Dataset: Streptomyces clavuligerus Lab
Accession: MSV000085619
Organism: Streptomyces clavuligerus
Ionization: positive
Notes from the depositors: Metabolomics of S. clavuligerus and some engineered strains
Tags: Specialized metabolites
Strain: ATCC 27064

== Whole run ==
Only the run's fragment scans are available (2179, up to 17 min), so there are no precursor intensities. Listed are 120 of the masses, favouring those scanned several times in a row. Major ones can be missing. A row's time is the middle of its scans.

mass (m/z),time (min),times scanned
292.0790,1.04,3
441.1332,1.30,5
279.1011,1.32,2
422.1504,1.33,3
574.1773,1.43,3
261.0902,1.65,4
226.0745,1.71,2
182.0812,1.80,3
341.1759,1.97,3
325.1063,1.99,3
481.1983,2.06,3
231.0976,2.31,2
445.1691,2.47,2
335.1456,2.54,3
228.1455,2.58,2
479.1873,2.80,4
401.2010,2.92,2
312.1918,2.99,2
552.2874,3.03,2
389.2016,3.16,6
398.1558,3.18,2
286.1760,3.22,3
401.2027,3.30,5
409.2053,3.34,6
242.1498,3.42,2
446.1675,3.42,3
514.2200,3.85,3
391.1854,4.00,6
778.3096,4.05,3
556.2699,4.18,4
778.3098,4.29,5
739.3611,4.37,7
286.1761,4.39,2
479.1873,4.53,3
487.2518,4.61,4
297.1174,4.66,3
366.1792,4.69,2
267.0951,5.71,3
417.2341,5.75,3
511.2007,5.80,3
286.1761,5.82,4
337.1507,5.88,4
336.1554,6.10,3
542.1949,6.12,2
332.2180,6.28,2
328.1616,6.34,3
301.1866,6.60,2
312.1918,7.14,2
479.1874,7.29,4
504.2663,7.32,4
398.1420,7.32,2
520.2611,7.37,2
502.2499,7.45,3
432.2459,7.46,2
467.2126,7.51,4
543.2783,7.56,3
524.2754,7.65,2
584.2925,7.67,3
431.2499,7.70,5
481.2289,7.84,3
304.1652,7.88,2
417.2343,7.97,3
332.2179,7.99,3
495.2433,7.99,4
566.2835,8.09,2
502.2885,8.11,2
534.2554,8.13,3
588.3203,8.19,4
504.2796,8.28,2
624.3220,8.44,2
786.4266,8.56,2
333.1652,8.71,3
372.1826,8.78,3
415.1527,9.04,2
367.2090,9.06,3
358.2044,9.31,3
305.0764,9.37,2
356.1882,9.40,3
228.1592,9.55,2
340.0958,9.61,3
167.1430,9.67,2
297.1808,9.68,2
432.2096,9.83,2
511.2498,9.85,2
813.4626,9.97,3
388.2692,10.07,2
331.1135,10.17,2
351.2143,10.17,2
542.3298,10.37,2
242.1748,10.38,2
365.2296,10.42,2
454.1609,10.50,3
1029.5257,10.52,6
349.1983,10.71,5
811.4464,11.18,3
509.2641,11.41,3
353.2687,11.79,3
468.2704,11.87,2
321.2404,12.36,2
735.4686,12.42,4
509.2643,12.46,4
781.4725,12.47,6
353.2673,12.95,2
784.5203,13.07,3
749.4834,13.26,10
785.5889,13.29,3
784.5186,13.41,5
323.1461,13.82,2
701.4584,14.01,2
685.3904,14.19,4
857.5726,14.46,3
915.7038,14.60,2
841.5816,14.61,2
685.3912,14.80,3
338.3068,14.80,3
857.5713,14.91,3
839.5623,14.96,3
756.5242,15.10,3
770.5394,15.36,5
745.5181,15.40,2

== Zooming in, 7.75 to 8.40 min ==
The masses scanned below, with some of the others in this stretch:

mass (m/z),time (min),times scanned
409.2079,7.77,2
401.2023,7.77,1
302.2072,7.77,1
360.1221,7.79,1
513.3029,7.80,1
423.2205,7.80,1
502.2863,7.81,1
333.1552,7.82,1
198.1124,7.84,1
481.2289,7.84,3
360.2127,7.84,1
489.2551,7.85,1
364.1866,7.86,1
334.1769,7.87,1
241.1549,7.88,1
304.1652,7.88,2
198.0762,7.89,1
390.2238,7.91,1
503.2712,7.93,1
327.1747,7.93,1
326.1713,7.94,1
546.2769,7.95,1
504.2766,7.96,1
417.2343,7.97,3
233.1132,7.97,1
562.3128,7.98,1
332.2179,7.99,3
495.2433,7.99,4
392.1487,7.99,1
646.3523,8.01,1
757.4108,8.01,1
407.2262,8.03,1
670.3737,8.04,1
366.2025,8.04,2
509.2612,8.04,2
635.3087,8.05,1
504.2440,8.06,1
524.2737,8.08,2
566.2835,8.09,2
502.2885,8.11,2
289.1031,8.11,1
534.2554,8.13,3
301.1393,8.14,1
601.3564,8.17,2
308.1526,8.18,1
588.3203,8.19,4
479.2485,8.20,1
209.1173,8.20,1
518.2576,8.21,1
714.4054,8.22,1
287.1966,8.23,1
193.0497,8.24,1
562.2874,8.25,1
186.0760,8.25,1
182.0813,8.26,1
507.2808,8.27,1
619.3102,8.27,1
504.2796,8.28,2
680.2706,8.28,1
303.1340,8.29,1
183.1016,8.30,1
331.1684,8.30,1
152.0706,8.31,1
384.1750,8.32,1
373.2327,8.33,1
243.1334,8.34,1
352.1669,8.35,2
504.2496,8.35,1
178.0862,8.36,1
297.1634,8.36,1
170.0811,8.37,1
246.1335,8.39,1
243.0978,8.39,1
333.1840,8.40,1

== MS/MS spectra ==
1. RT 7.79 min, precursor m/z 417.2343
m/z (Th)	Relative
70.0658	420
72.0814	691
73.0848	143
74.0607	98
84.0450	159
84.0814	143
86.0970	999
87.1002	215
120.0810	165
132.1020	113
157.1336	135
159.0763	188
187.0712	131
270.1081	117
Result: C18H33N4O7+; most likely C18H32N4O7 as [M+H]+. No structure assigned.
Assigned peaks: 270.1081 C11H16N3O5+; 187.0712 C7H11N2O4+; 159.0763 C6H11N2O3+; 157.1336 C8H17N2O+; 132.1020 C6H14NO2+; 120.0810 C8H10N+; 86.0970 C5H12N+; 84.0814 C5H10N+; 84.0450 C4H6NO+; 74.0607 C3H8NO+; 72.0814 C4H10N+; 70.0658 C4H8N+

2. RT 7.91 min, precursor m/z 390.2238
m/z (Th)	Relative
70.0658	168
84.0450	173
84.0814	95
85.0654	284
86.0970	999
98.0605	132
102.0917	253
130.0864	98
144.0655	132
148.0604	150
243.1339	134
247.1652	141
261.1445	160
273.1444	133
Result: Best ion formula, uncertain: C17H32N3O7+.
Assigned peaks: 273.1444 C12H21N2O5+; 261.1445 C11H21N2O5+; 247.1652 C11H23N2O4+; 243.1339 C11H19N2O4+; 148.0604 C5H10NO4+; 144.0655 C6H10NO3+; 130.0864 C6H12NO2+; 102.0917 C5H12NO+; 98.0605 C5H8NO+; 86.0970 C5H12N+; 85.0654 C5H9O+; 84.0814 C5H10N+; 84.0450 C4H6NO+; 70.0658 C4H8N+

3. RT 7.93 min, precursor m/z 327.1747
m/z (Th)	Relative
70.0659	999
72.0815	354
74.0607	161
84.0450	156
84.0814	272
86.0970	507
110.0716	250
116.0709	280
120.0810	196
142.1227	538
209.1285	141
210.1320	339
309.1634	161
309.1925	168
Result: Small ions: 142.1227 C8H16NO+, 120.0810 C8H10N+, 116.0709 C5H10NO2+, 110.0716 C5H8N3+, 86.0970 C5H12N+, 84.0814 C5H10N+, 84.0450 C4H6NO+. Possible markers: 120.0810 (phenylalanine immonium), 110.0716 (histidine immonium), 86.0970 (leucine or isoleucine immonium). No formula scored well. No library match.

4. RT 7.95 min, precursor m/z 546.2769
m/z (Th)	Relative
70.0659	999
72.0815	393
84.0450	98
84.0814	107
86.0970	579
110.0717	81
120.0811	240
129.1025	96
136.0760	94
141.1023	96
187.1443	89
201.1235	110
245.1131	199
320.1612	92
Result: Best ion formula, uncertain: C23H40N5O10+. This spectrum alone may not be enough to confirm it.
Assigned peaks: 320.1612 C16H22N3O4+; 245.1131 C10H17N2O5+; 201.1235 C9H17N2O3+; 187.1443 C9H19N2O2+; 141.1023 C7H13N2O+; 136.0760 C8H10NO+; 129.1025 C6H13N2O+; 120.0811 C8H10N+; 110.0717 C5H8N3+; 86.0970 C5H12N+; 84.0814 C5H10N+; 84.0450 C4H6NO+; 72.0815 C4H10N+; 70.0659 C4H8N+

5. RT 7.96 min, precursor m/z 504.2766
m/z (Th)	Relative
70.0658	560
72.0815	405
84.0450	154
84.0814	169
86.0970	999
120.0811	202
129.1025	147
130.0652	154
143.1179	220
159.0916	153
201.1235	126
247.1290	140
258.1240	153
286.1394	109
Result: Small ions: 159.0916 C10H11N2+, 143.1179 C7H15N2O+, 130.0652 C9H8N+, 129.1025 C6H13N2O+, 120.0811 C8H10N+, 86.0970 C5H12N+, 84.0814 C5H10N+, 84.0450 C4H6NO+. Possible markers: 159.0916 (tryptophan immonium), 130.0652 (indole methylene), 120.0811 (phenylalanine immonium). No formula scored well. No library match.

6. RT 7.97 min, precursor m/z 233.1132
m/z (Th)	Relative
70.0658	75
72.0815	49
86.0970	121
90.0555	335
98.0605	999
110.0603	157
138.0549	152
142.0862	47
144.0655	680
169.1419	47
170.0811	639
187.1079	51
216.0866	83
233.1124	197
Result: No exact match. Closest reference: Gamma-Glutamylalanine, CC(NC(=O)CCC(N)C(=O)O)C(=O)O ([M+H]+ 219.0975), shifted by +14.0157 (+CH2). So [M+H]+ of C9H16N2O5. Treat the relationship as a lead only.
Assigned peaks: 233.1124 C9H17N2O5+ precursor; 216.0866 C9H14NO5+ (NH3 lost); 187.1079 C8H15N2O3+ (CH2O2 lost); 170.0811 C8H12NO3+ (CH5NO2 lost); 144.0655 C6H10NO3+ (C3H7NO2 lost); 142.0862 C7H12NO2+ (C2H5NO3 lost); 110.0603 C6H8NO+; 98.0605 C5H8NO+; 90.0555 C3H8NO2+; 70.0658 C4H8N+

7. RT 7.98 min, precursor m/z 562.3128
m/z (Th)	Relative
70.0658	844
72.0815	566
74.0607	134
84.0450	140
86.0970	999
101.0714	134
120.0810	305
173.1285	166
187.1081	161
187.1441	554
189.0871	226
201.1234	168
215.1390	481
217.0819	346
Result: Small ions: 173.1285 C8H17N2O2+, 120.0810 C8H10N+, 101.0714 C4H9N2O+, 86.0970 C5H12N+, 84.0450 C4H6NO+, 74.0607 C3H8NO+, 72.0815 C4H10N+. Possible markers: 120.0810 (phenylalanine immonium), 86.0970 (leucine or isoleucine immonium). No formula scored well. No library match.

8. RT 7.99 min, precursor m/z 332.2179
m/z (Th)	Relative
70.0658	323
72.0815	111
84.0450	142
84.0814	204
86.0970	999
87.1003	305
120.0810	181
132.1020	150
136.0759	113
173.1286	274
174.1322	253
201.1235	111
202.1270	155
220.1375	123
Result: C15H30N3O5+; most likely C15H29N3O5 as [M+H]+. No structure assigned.
Structure candidates for C15H29N3O5 [M+H]+, most likely first: Ser-Ile-Ile, CCC(C)C(NC(=O)C(NC(=O)C(N)CO)C(C)CC)C(=O)O: 6%; Ser-Leu-Leu, CC(C)CC(NC(=O)C(CC(C)C)NC(=O)C(N)CO)C(=O)O: 5%; Ser-Leu-Ile, CCC(C)C(NC(=O)C(CC(C)C)NC(=O)C(N)CO)C(=O)O: 4%; other: 85%
Assigned peaks: 201.1235 C9H17N2O3+; 173.1286 C8H17N2O2+; 136.0759 C8H10NO+; 132.1020 C6H14NO2+; 120.0810 C8H10N+; 86.0970 C5H12N+; 84.0814 C5H10N+; 84.0450 C4H6NO+; 72.0815 C4H10N+; 70.0658 C4H8N+

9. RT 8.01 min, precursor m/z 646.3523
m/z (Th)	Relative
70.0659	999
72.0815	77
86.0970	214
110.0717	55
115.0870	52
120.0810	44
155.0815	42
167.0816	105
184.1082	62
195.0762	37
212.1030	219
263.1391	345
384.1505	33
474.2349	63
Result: Small ions: 167.0816 C8H11N2O2+, 115.0870 C5H11N2O+, 110.0717 C5H8N3+, 86.0970 C5H12N+. Possible markers: 86.0970 (leucine or isoleucine immonium). No formula scored well. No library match.

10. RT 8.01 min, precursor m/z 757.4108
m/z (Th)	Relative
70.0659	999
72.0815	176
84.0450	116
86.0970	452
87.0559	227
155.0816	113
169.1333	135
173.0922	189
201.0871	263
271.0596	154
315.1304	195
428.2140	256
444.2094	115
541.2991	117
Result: Small ions: 173.0922 C7H13N2O3+, 155.0816 C7H11N2O2+, 87.0559 C3H7N2O+, 86.0970 C5H12N+, 84.0450 C4H6NO+. Possible markers: 86.0970 (leucine or isoleucine immonium). No formula scored well. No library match.

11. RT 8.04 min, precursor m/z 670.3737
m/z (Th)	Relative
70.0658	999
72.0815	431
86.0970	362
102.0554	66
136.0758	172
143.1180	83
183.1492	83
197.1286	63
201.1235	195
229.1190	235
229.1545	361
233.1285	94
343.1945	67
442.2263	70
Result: Small ions: 143.1180 C7H15N2O+, 136.0758 C8H10NO+, 102.0554 C4H8NO2+, 86.0970 C5H12N+, 72.0815 C4H10N+. Possible markers: 136.0758 (tyrosine immonium), 86.0970 (leucine or isoleucine immonium). No formula scored well. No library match.

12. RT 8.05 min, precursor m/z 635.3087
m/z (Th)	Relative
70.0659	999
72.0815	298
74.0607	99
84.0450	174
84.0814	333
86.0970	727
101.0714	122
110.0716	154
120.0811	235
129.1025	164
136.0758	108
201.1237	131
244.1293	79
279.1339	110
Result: Small ions: 136.0758 C8H10NO+, 129.1025 C6H13N2O+, 120.0811 C8H10N+, 110.0716 C5H8N3+, 101.0714 C4H9N2O+, 86.0970 C5H12N+, 84.0814 C5H10N+, 84.0450 C4H6NO+, 74.0607 C3H8NO+. Possible markers: 120.0811 (phenylalanine immonium), 110.0716 (histidine immonium), 86.0970 (leucine or isoleucine immonium). No formula scored well. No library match.

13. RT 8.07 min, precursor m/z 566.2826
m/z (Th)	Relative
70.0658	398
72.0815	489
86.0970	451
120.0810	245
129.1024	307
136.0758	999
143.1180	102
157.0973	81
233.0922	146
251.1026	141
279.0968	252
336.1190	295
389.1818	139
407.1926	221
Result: C26H40N5O9+; most likely C26H39N5O9 as [M+H]+. No structure assigned.
Assigned peaks: 407.1926 C19H27N4O6+; 336.1190 C15H18N3O6+; 279.0968 C11H13N5O4+•; 251.1026 C12H15N2O4+; 233.0922 C12H13N2O3+; 157.0973 C7H13N2O2+; 143.1180 C7H15N2O+; 136.0758 C8H10NO+; 129.1024 C6H13N2O+; 120.0810 C8H10N+; 86.0970 C5H12N+; 72.0815 C4H10N+; 70.0658 C4H8N+

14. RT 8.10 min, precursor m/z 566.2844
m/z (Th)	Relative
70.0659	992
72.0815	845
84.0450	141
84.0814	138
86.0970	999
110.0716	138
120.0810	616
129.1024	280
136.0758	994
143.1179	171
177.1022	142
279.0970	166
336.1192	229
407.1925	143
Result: C26H40N5O9+; most likely C26H39N5O9 as [M+H]+. No structure assigned. Likely class: Polypeptides.
Assigned peaks: 407.1925 C19H27N4O6+; 336.1192 C15H18N3O6+; 279.0970 C11H13N5O4+•; 177.1022 C10H13N2O+; 143.1179 C7H15N2O+; 136.0758 C8H10NO+; 129.1024 C6H13N2O+; 120.0810 C8H10N+; 110.0716 C5H8N3+; 86.0970 C5H12N+; 84.0814 C5H10N+; 84.0450 C4H6NO+; 72.0815 C4H10N+; 70.0659 C4H8N+

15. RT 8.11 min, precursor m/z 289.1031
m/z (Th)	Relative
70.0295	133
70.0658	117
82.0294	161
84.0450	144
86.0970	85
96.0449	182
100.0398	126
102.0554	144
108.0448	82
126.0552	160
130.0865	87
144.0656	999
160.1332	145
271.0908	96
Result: The ion is C11H17N2O7+.
Assigned peaks: 144.0656 C6H10NO3+; 130.0865 C6H12NO2+; 126.0552 C6H8NO2+; 108.0448 C6H6NO+; 102.0554 C4H8NO2+; 100.0398 C4H6NO2+; 96.0449 C5H6NO+; 86.0970 C5H12N+; 84.0450 C4H6NO+; 82.0294 C4H4NO+; 70.0658 C4H8N+; 70.0295 C3H4NO+

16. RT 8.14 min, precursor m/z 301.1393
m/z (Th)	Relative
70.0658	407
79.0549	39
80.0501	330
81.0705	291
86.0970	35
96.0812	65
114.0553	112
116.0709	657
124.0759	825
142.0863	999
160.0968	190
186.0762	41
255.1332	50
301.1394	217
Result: The ion is C13H21N2O6+.
Assigned peaks: 301.1394 C13H21N2O6+ precursor; 186.0762 C8H12NO4+; 160.0968 C7H14NO3+; 142.0863 C7H12NO2+; 124.0759 C7H10NO+; 116.0709 C5H10NO2+; 114.0553 C5H8NO2+; 96.0812 C6H10N+; 81.0705 C6H9+; 80.0501 C5H6N+; 70.0658 C4H8N+

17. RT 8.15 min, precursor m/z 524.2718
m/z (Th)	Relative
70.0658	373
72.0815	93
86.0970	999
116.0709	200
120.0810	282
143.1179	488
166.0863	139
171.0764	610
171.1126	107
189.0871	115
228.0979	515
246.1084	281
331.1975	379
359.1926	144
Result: C24H38N5O8+; most likely C24H37N5O8 as [M+H]+. No structure assigned. Likely class: Polypeptides.
Assigned peaks: 359.1926 C15H27N4O6+; 331.1975 C14H27N4O5+; 246.1084 C9H16N3O5+; 228.0979 C9H14N3O4+; 189.0871 C7H13N2O4+; 171.1126 C8H15N2O2+; 171.0764 C7H11N2O3+; 166.0863 C9H12NO2+; 143.1179 C7H15N2O+; 120.0810 C8H10N+; 116.0709 C5H10NO2+; 86.0970 C5H12N+; 72.0815 C4H10N+; 70.0658 C4H8N+

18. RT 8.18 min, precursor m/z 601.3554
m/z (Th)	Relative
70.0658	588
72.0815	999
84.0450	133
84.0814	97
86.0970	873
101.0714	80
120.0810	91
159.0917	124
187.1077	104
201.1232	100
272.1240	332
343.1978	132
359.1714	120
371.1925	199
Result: Small ions: 159.0917 C10H11N2+, 120.0810 C8H10N+, 101.0714 C4H9N2O+, 86.0970 C5H12N+, 84.0814 C5H10N+, 84.0450 C4H6NO+. Possible markers: 86.0970 (leucine or isoleucine immonium). No formula scored well. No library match.

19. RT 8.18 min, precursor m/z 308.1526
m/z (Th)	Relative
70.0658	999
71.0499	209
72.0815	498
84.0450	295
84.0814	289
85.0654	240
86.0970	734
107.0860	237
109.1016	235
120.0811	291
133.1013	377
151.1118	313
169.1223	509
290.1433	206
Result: Mass differences fit H2O to 290.1433. Small ions: 169.1223 C10H17O2+, 151.1118 C10H15O+, 133.1013 C10H13+, 120.0811 C8H10N+, 109.1016 C8H13+, 107.0860 C8H11+, 86.0970 C5H12N+, 85.0654 C5H9O+, 84.0814 C5H10N+, 84.0450 C4H6NO+. Possible markers: 120.0811 (phenylalanine immonium), 86.0970 (leucine or isoleucine immonium), 84.0814 (lysine or pipecolate immonium). No formula scored well. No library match.

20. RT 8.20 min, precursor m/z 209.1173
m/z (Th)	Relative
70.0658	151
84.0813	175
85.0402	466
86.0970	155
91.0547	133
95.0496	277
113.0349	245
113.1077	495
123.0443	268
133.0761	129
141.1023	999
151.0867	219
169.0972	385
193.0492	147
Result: Small ions: 169.0972 C8H13N2O2+, 151.0867 C8H11N2O+, 141.1023 C7H13N2O+, 133.0761 C8H9N2+, 123.0443 C7H7O2+, 113.1077 C6H13N2+, 95.0496 C6H7O+, 91.0547 C7H7+, 86.0970 C5H12N+, 84.0813 C5H10N+. Possible markers: 86.0970 (leucine or isoleucine immonium), 84.0813 (lysine or pipecolate immonium). No formula scored well. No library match.

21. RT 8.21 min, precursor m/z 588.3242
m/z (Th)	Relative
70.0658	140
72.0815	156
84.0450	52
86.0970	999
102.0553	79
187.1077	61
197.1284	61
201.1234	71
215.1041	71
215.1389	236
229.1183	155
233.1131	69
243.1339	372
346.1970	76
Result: C26H46N5O10+; most likely C26H45N5O10 as [M+H]+. No structure assigned.
Assigned peaks: 346.1970 C15H28N3O6+; 243.1339 C11H19N2O4+; 233.1131 C9H17N2O5+; 229.1183 C10H17N2O4+; 215.1389 C10H19N2O3+; 201.1234 C9H17N2O3+; 197.1284 C10H17N2O2+; 187.1077 C8H15N2O3+; 102.0553 C4H8NO2+; 86.0970 C5H12N+; 84.0450 C4H6NO+; 72.0815 C4H10N+; 70.0658 C4H8N+

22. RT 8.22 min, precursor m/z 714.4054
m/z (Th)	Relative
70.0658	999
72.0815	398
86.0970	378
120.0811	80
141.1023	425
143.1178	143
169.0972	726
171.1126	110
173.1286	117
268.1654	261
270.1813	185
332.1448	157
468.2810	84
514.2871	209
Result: Small ions: 173.1286 C8H17N2O2+, 169.0972 C8H13N2O2+, 143.1178 C7H15N2O+, 141.1023 C7H13N2O+, 120.0811 C8H10N+, 86.0970 C5H12N+. Possible markers: 86.0970 (leucine or isoleucine immonium). No formula scored well. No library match.

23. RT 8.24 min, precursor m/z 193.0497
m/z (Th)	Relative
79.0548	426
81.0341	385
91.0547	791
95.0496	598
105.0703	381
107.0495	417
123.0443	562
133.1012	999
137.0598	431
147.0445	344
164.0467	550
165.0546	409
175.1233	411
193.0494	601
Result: The ion is C10H9O4+.
Assigned peaks: 193.0494 C10H9O4+ precursor; 165.0546 C9H9O3+ (CO lost); 164.0467 C9H8O3+•; 147.0445 C9H7O2+ (CH2O2 lost); 137.0598 C8H9O2+ (C2O2 lost); 123.0443 C7H7O2+ (C3H2O2 lost); 107.0495 C7H7O+ (C3H2O3 lost); 105.0703 C8H9+ (C2O4 lost); 95.0496 C6H7O+ (C4H2O3 lost); 91.0547 C7H7+; 81.0341 C5H5O+; 79.0548 C6H7+

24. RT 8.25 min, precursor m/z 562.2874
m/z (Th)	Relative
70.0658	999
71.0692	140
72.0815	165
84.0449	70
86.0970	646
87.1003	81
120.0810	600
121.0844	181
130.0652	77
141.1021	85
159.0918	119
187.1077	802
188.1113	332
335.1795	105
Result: C27H40N5O8+; most likely C27H39N5O8 as [M+H]+. No structure assigned. Likely class: Polypeptides.
Assigned peaks: 187.1077 C8H15N2O3+; 159.0918 C10H11N2+; 141.1021 C7H13N2O+; 130.0652 C9H8N+; 120.0810 C8H10N+; 86.0970 C5H12N+; 84.0449 C4H6NO+; 72.0815 C4H10N+; 70.0658 C4H8N+

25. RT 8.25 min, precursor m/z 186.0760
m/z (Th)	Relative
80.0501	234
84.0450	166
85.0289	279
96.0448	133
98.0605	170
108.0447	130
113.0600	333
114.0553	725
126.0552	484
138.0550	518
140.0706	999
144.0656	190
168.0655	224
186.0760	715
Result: C8H12NO4+; most likely C8H15NO6 as [M+H-2H2O]+. No structure assigned.
Structure candidates, most likely first: N-acetylglucosamine, CC(=O)NC1C(O)OC(CO)C(O)C1O as [M+H-2H2O]+: 23%; N-Acetyl-D-Mannosamine, CC(=O)NC(C=O)C(O)C(O)C(O)CO as [M+H-2H2O]+: 18%; CC(=O)NC1C2OCC(O2)C(O)C1O as [M+H-H2O]+: 6%; 2-Acetamidoglucal, CC(=O)NC1=COC(CO)C(O)C1O as [M+H-H2O]+: 3%; other: 50%
Assigned peaks: 186.0760 C8H12NO4+ precursor; 168.0655 C8H10NO3+ (H2O lost); 144.0656 C6H10NO3+ (C2H2O lost); 140.0706 C7H10NO2+ (CH2O2 lost); 138.0550 C7H8NO2+ (CH4O2 lost); 126.0552 C6H8NO2+ (C2H4O2 lost); 114.0553 C5H8NO2+ (C3H4O2 lost); 113.0600 C6H9O2+ (C2H3NO2 lost); 108.0447 C6H6NO+ (C2H6O3 lost); 98.0605 C5H8NO+ (C3H4O3 lost); 96.0448 C5H6NO+ (C3H6O3 lost); 85.0289 C4H5O2+; 84.0450 C4H6NO+; 80.0501 C5H6N+

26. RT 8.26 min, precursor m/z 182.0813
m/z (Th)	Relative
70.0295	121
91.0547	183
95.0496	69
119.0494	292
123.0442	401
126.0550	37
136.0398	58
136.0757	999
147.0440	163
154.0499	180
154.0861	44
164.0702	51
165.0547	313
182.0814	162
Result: The ion is C9H12NO3+. Likely class: Carboxylic acids and derivatives.
Assigned peaks: 182.0814 C9H12NO3+ precursor; 165.0547 C9H9O3+ (NH3 lost); 164.0702 C9H10NO2+ (H2O lost); 154.0861 C8H12NO2+ (CO lost); 154.0499 C7H8NO3+ (C2H4 lost); 147.0440 C9H7O2+ (H2O + NH3 lost); 136.0757 C8H10NO+ (CH2O2 lost); 136.0398 C7H6NO2+ (C2H6O lost); 123.0442 C7H7O2+ (C2H5NO lost); 119.0494 C8H7O+ (CH5NO2 lost); 95.0496 C6H7O+ (C3H5NO2 lost); 91.0547 C7H7+ (C2H5NO3 lost); 70.0295 C3H4NO+

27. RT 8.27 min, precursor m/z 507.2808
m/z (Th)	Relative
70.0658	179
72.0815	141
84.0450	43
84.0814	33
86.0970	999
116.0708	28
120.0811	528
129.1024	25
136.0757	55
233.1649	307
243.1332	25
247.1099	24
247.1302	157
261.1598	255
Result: The ion is C25H39N4O7+.
Assigned peaks: 261.1598 C15H21N2O2+; 247.1302 C10H19N2O5+; 233.1649 C14H21N2O+; 136.0757 C8H10NO+; 120.0811 C8H10N+; 86.0970 C5H12N+; 84.0450 C4H6NO+; 72.0815 C4H10N+; 70.0658 C4H8N+

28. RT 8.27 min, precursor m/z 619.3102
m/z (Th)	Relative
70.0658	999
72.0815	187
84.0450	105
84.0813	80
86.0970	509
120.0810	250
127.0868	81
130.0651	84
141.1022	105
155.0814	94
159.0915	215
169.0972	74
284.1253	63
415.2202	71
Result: Small ions: 169.0972 C8H13N2O2+, 159.0915 C10H11N2+, 155.0814 C7H11N2O2+, 141.1022 C7H13N2O+, 130.0651 C9H8N+, 127.0868 C6H11N2O+, 120.0810 C8H10N+, 86.0970 C5H12N+, 84.0813 C5H10N+, 84.0450 C4H6NO+. Possible markers: 159.0915 (tryptophan immonium), 120.0810 (phenylalanine immonium), 86.0970 (leucine or isoleucine immonium). No formula scored well. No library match.

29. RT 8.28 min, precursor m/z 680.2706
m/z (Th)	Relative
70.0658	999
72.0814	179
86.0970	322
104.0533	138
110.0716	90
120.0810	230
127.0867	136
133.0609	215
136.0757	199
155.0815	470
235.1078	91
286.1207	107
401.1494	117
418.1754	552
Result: Small ions: 155.0815 C7H11N2O2+, 136.0757 C8H10NO+, 127.0867 C6H11N2O+, 120.0810 C8H10N+, 110.0716 C5H8N3+, 86.0970 C5H12N+, 72.0814 C4H10N+. Possible markers: 136.0757 (tyrosine immonium), 120.0810 (phenylalanine immonium), 86.0970 (leucine or isoleucine immonium). No formula scored well. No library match.

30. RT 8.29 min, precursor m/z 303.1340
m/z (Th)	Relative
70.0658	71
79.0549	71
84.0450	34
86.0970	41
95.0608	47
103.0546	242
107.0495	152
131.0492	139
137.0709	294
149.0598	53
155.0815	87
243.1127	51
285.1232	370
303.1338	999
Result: C16H19N2O4+; most likely C16H18N2O4 as [M+H]+. No structure assigned.
Assigned peaks: 303.1338 C16H19N2O4+ precursor; 285.1232 C16H17N2O3+ (H2O lost); 243.1127 C14H15N2O2+ (C2H4O2 lost); 155.0815 C7H11N2O2+; 149.0598 C9H9O2+; 137.0709 C7H9N2O+; 131.0492 C9H7O+; 107.0495 C7H7O+; 103.0546 C8H7+; 95.0608 C5H7N2+; 86.0970 C5H12N+; 84.0450 C4H6NO+; 79.0549 C6H7+; 70.0658 C4H8N+

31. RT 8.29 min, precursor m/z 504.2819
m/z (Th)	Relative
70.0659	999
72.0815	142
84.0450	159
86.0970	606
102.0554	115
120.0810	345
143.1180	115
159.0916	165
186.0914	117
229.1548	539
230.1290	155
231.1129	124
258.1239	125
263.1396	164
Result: C25H38N5O6+; most likely C25H37N5O6 as [M+H]+. No structure assigned.
Assigned peaks: 263.1396 C14H19N2O3+; 258.1239 C14H16N3O2+; 231.1129 C13H15N2O2+; 230.1290 C13H16N3O+; 229.1548 C11H21N2O3+; 186.0914 C12H12NO+; 159.0916 C10H11N2+; 143.1180 C7H15N2O+; 120.0810 C8H10N+; 102.0554 C4H8NO2+; 86.0970 C5H12N+; 84.0450 C4H6NO+; 72.0815 C4H10N+; 70.0659 C4H8N+

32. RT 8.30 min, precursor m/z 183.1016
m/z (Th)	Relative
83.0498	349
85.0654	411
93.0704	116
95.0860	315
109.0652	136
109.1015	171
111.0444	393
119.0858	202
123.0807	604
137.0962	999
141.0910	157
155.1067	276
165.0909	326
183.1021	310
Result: The ion is C10H15O3+.
Assigned peaks: 183.1021 C10H15O3+ precursor; 165.0909 C10H13O2+ (H2O lost); 155.1067 C9H15O2+ (CO lost); 141.0910 C8H13O2+ (C2H2O lost); 137.0962 C9H13O+ (CH2O2 lost); 123.0807 C8H11O+ (C2H4O2 lost); 119.0858 C9H11+ (CH2O2 + H2O lost); 111.0444 C6H7O2+ (C4H8O lost); 109.1015 C8H13+ (C2H2O3 lost); 109.0652 C7H9O+ (C3H6O2 lost); 95.0860 C7H11+ (C3H4O3 lost); 93.0704 C7H9+ (C3H6O3 lost); 85.0654 C5H9O+ (C5H6O2 lost); 83.0498 C5H7O+

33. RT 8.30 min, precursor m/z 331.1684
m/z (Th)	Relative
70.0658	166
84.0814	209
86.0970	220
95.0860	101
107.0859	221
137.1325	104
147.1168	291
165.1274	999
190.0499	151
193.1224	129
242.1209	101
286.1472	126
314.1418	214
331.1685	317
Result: The ion is C15H27N2O4S+.
Assigned peaks: 331.1685 C15H27N2O4S+ precursor; 314.1418 C15H24NO4S+ (NH3 lost); 286.1472 C14H24NO3S+ (CH3NO lost); 242.1209 C12H20NO2S+ (C3H7NO2 lost); 193.1224 C12H17O2+; 165.1274 C11H17O+; 147.1168 C11H15+; 137.1325 C10H17+; 107.0859 C8H11+; 95.0860 C7H11+; 86.0970 C5H12N+; 84.0814 C5H10N+; 70.0658 C4H8N+

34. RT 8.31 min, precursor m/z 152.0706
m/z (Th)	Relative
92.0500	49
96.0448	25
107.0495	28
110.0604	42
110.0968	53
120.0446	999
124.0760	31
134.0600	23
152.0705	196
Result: The ion is C8H10NO2+.
Assigned peaks: 152.0705 C8H10NO2+ precursor; 120.0446 C7H6NO+ (CH4O lost); 110.0604 C6H8NO+ (C2H2O lost); 92.0500 C6H6N+ (C2H4O2 lost)

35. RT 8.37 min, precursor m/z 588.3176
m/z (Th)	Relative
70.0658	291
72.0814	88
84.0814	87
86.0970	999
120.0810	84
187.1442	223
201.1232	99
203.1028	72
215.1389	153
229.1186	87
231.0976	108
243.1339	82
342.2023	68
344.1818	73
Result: Small ions: 120.0810 C8H10N+, 86.0970 C5H12N+, 84.0814 C5H10N+, 72.0814 C4H10N+. Possible markers: 86.0970 (leucine or isoleucine immonium). No formula scored well. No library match.

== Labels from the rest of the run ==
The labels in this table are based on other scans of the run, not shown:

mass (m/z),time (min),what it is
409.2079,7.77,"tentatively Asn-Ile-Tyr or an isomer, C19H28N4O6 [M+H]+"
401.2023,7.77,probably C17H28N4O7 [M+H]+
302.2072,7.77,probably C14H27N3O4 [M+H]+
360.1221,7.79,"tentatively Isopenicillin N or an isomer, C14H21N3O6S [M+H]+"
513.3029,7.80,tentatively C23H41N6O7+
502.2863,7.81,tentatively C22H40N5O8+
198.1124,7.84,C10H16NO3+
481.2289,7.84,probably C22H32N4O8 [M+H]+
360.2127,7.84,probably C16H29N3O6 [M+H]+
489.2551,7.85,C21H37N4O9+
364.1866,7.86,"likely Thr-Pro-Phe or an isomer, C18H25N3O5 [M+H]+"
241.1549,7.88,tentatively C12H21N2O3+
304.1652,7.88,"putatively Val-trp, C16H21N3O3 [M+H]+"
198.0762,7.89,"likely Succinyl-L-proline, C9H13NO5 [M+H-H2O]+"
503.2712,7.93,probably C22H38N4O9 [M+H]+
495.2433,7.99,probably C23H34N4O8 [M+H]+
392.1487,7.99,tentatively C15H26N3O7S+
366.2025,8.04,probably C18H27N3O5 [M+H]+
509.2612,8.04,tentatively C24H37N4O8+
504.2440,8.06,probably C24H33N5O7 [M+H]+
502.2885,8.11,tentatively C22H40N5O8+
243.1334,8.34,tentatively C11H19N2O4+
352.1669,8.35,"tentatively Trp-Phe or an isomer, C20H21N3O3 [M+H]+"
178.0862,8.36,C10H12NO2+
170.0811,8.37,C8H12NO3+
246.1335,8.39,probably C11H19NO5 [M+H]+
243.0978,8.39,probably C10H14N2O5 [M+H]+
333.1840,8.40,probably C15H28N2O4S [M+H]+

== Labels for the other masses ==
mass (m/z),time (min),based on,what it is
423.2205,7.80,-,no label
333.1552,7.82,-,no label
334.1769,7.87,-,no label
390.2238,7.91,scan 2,tentatively C17H32N3O7+
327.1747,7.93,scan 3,no label
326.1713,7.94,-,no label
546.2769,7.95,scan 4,tentatively C23H40N5O10+
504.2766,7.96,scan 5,no label
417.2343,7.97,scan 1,probably C18H32N4O7 [M+H]+
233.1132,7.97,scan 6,probably C9H16N2O5 [M+H]+
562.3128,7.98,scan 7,no label
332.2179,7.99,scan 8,probably C15H29N3O5 [M+H]+
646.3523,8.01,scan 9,no label
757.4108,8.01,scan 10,no label
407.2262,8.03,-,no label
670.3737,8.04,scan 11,no label
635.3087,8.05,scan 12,no label
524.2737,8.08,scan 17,probably C24H37N5O8 [M+H]+
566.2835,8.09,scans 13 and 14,probably C26H39N5O9 [M+H]+
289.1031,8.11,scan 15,C11H17N2O7+
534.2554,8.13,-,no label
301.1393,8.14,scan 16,C13H21N2O6+
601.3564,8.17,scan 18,no label
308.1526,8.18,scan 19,no label
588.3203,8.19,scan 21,probably C26H45N5O10 [M+H]+
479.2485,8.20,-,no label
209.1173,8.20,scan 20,no label
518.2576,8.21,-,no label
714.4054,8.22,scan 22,no label
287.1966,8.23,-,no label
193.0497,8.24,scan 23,C10H9O4+
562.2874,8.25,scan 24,probably C27H39N5O8 [M+H]+
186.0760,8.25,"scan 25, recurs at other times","probably C8H15NO6 [M+H-2H2O]+ (perhaps background, or a peak's tail)"
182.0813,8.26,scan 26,C9H12NO3+
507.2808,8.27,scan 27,C25H39N4O7+
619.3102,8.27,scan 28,no label
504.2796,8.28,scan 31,probably C25H37N5O6 [M+H]+
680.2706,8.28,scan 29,no label
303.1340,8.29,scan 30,probably C16H18N2O4 [M+H]+
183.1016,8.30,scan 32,C10H15O3+
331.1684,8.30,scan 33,C15H27N2O4S+
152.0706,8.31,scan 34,C8H10NO2+
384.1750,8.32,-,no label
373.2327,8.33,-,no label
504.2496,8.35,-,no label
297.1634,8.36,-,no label